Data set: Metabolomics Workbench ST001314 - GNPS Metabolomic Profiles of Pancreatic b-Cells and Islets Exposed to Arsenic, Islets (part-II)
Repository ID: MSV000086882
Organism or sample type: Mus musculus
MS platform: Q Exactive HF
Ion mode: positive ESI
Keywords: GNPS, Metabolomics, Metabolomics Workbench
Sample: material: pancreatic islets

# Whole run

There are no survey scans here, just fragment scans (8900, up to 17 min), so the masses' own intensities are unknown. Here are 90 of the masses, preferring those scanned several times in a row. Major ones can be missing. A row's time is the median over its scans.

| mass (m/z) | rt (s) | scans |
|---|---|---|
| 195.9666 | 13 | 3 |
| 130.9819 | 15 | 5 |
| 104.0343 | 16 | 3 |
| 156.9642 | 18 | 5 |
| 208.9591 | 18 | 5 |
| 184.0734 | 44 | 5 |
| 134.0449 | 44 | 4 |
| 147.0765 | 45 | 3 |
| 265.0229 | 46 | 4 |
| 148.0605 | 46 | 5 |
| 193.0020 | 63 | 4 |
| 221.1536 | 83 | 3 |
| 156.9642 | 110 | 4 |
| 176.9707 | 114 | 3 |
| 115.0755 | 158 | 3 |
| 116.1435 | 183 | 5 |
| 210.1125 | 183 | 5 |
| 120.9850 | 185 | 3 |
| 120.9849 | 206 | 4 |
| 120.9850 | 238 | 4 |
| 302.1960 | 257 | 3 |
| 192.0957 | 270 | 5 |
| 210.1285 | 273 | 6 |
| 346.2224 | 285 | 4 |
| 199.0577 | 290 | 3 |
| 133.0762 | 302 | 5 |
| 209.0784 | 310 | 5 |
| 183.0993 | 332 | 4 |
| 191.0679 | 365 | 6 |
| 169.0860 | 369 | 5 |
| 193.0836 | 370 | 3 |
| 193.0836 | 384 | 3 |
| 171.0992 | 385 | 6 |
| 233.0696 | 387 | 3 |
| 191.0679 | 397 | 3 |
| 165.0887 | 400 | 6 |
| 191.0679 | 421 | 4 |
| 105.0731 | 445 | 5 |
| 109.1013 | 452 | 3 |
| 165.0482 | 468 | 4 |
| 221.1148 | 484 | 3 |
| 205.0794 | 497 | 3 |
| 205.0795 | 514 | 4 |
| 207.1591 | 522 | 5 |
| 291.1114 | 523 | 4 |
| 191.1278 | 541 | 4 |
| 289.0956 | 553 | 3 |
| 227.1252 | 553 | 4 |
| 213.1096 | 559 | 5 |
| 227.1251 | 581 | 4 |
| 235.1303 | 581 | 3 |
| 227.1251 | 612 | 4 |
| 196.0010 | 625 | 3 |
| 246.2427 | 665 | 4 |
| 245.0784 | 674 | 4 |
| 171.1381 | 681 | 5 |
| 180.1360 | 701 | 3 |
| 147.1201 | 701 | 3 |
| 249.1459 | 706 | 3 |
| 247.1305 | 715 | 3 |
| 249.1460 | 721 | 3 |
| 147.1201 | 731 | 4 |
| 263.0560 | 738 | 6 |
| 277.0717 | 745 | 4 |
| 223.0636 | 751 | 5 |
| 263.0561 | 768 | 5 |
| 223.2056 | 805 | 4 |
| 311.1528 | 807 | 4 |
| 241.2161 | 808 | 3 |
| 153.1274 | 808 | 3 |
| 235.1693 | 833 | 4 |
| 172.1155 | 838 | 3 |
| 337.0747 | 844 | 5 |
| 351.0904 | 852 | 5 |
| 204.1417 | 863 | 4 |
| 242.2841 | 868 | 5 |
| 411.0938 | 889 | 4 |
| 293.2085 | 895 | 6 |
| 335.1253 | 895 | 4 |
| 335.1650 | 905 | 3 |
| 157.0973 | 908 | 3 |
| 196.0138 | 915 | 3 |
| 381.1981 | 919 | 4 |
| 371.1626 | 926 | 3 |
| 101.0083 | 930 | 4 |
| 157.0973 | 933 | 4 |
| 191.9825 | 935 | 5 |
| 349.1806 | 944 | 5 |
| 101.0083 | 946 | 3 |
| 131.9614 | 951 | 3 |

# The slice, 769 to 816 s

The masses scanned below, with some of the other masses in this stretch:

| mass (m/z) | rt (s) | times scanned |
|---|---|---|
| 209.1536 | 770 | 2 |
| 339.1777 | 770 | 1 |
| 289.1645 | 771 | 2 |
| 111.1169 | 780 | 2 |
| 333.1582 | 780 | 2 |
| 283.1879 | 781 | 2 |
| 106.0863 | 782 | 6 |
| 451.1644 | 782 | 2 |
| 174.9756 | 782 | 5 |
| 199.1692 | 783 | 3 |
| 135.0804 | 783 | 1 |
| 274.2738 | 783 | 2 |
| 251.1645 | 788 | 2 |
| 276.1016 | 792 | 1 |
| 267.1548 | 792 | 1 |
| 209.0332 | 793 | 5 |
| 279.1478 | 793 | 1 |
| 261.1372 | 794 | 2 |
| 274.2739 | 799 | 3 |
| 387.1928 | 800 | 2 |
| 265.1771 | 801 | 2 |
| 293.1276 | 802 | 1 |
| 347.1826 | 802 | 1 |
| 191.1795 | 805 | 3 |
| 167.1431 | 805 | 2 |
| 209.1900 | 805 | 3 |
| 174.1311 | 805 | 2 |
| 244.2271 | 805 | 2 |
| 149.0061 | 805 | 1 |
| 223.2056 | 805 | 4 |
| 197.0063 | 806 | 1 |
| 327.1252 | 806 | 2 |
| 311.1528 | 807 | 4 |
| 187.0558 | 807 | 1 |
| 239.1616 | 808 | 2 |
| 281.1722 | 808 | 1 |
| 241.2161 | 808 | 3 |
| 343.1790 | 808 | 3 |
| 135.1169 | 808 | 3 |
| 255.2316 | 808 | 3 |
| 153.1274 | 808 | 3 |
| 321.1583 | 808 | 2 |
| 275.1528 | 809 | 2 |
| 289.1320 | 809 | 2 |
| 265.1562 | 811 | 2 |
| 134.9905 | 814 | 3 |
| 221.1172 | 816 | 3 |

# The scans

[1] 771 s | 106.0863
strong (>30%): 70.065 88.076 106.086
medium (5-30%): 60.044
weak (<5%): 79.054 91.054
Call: C4H11NO2, seen as [M+H]+; assigned to Diethanolamine, OCCNCCO.
Peak assignments: 106.086 C4H12NO2+ (precursor) | 88.076 C4H10NO+ (loss of H2O) | 70.065 C4H8N+ (loss of 2 H2O) | 60.044 C2H6NO+ (loss of C2H6O)
Chance of each structure for C4H11NO2 [M+H]+: Diethanolamine, OCCNCCO 0.92 | other 0.08

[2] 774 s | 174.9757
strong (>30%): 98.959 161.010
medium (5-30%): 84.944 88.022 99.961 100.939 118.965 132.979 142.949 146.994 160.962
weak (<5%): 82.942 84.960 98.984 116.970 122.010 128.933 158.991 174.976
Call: Likely inorganic or metal-containing ion.

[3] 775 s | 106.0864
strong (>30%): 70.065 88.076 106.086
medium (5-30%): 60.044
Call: C4H11NO2, seen as [M+H]+; assigned to Diethanolamine, OCCNCCO.
Peak assignments: 106.086 C4H12NO2+ (precursor) | 88.076 C4H10NO+ (loss of H2O) | 70.065 C4H8N+ (loss of 2 H2O) | 60.044 C2H6NO+ (loss of C2H6O)
Chance of each structure for C4H11NO2 [M+H]+: Diethanolamine, OCCNCCO 0.92 | other 0.08

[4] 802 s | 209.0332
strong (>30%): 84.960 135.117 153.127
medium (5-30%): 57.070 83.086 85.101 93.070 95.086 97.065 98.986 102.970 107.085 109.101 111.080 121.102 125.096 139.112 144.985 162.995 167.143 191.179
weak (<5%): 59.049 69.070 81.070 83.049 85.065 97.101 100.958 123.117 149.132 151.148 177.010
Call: Unassigned.

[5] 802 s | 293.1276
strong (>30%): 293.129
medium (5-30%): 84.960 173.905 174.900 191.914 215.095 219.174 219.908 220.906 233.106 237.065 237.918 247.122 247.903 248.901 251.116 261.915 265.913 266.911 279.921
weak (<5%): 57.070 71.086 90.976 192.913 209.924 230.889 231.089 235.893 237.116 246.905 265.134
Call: Ion formula probably C14H23NaO3P+. Another ion of the same compound would help confirm this.

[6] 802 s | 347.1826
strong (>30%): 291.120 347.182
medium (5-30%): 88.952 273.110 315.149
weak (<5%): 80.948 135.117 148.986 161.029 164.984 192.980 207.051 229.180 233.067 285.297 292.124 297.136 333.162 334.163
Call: Likely formula C18H28O5 ([M+Na]+, ion C18H28NaO5+).
Peak assignments: 347.182 C18H28NaO5+ (precursor) | 291.120 C14H20NaO5+ (loss of C4H8) | 273.110 C14H18NaO4+ (loss of C4H10O) | 229.180 C13H25O3+ (loss of C5H3NaO2) | 135.117 C10H15+

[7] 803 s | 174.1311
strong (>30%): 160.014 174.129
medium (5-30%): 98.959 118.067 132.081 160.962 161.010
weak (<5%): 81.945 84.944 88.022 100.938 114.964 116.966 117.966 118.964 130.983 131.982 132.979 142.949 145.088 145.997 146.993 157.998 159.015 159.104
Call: Losses from the precursor: C4H8 to 118.067.

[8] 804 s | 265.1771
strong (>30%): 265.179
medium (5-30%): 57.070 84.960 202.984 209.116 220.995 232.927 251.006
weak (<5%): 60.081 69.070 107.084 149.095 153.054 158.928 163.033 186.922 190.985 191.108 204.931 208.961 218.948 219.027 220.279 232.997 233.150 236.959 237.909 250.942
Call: Losses from the precursor: CH4O to 233.150.

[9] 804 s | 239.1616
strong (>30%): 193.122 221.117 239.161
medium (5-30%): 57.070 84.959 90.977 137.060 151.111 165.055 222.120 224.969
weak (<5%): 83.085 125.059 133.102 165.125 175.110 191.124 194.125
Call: Unassigned.

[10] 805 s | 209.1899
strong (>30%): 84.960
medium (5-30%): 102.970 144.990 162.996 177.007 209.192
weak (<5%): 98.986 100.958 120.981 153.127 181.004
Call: Composition C14H25O+; not identified further. This scan alone may not settle the call. Much of the strong signal is not assigned to this ion.

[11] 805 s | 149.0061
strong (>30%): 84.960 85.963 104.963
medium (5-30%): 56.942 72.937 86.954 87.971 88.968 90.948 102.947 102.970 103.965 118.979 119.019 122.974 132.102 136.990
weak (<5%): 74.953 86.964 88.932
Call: Likely inorganic or metal-containing ion.

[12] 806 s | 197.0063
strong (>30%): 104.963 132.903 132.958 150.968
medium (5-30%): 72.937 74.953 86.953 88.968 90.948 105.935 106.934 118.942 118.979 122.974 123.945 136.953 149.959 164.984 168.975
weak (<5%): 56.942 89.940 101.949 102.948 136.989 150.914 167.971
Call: Likely inorganic or metal-containing ion.

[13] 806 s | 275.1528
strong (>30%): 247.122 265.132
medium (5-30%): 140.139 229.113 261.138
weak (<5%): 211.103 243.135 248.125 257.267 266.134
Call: Likely metal adduct ion. This scan alone may not settle the call.

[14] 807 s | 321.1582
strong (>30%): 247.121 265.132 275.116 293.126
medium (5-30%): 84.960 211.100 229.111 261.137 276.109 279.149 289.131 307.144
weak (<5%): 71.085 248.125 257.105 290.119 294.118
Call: Losses from the precursor: C2H4 to 293.126, C2H6O to 275.116, C2H4O2 to 261.137.

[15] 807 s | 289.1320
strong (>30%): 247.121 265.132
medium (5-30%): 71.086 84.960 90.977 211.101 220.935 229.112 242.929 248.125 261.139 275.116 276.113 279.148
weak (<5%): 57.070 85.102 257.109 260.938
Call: Losses from the precursor: C2H2O to 247.121.

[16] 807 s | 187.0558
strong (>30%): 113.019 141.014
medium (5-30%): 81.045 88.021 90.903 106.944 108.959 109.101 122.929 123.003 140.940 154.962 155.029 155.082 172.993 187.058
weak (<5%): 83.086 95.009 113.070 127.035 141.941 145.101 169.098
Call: Losses from the precursor: CH4O to 155.029, C2H6O to 141.014.

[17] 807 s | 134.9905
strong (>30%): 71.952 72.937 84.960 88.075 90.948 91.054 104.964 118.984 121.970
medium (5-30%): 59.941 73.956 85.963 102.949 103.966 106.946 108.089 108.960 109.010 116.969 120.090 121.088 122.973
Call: Likely inorganic or metal-containing ion.

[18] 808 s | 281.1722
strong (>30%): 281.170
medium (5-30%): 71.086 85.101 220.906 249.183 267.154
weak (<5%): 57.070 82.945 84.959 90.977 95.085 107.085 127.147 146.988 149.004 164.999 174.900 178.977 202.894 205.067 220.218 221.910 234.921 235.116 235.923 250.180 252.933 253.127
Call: Unassigned.

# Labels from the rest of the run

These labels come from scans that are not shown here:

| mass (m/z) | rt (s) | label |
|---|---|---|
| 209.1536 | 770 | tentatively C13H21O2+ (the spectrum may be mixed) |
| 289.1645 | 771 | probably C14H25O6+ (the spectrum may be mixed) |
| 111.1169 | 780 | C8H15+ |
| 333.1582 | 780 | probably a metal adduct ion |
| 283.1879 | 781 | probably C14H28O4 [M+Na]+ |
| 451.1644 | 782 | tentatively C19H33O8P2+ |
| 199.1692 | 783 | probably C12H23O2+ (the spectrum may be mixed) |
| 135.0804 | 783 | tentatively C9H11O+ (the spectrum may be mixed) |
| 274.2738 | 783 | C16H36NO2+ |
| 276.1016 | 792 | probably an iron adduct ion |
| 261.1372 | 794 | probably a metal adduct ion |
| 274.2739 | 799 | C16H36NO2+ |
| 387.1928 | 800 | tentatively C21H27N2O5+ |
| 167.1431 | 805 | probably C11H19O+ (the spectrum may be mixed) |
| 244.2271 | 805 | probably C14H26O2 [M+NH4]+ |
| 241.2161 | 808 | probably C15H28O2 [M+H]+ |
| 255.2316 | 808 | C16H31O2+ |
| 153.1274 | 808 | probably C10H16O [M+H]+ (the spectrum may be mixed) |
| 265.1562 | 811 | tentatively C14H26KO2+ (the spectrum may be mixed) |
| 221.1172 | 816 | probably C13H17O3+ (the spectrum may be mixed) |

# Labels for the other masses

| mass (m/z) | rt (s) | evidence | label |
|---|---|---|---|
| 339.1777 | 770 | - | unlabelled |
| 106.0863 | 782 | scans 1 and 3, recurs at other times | Diethanolamine, C4H11NO2 [M+H]+, usually a lab contaminant (perhaps background, or a peak's tail) |
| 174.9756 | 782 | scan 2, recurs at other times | probably an inorganic or metal-containing ion (perhaps background, or a peak's tail) |
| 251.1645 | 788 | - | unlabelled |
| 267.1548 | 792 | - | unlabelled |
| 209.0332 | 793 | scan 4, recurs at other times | unlabelled (perhaps background, or a peak's tail) |
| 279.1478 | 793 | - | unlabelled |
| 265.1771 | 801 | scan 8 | unlabelled |
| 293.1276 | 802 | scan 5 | tentatively C14H23NaO3P+ |
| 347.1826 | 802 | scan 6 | probably C18H28O5 [M+Na]+ |
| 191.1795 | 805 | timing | probably [M+H-2H2O]+ of the molecule that gives 244.2271 (C14H26O2) |
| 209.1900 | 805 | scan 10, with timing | probably [M+H-H2O]+ of the molecule that gives 244.2271 (C14H26O2) |
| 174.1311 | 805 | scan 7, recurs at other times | unlabelled (perhaps background, or a peak's tail) |
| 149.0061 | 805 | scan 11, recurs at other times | probably an inorganic or metal-containing ion (perhaps background, or a peak's tail) |
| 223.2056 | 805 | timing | probably [M+H-H2O]+ of the molecule that gives 241.2161 (C15H28O2) |
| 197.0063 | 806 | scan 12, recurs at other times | probably an inorganic or metal-containing ion (perhaps background, or a peak's tail) |
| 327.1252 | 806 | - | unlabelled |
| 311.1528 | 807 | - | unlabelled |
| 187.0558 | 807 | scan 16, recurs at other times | unlabelled (perhaps background, or a peak's tail) |
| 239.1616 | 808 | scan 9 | unlabelled |
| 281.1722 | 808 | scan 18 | unlabelled |
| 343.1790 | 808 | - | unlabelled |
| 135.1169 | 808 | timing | probably [M+H-H2O]+ of the molecule that gives 153.1274 (C10H16O) |
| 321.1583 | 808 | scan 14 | unlabelled |
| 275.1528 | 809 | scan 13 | probably a metal adduct ion |
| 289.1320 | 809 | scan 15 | unlabelled |
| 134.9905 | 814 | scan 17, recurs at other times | probably an inorganic or metal-containing ion (perhaps background, or a peak's tail) |

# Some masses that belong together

- At 805 s, 3 masses probably come from one molecule, C14H26O2: 244.2271 [M+NH4]+, 209.1900 [M+H-H2O]+ and 191.1795 [M+H-2H2O]+.
- At 808 s, 2 masses probably come from one molecule, C15H28O2: 241.2161 [M+H]+ and 223.2056 [M+H-H2O]+.
- At 808 s, 2 masses probably come from one molecule, C10H16O: 153.1274 [M+H]+ and 135.1169 [M+H-H2O]+.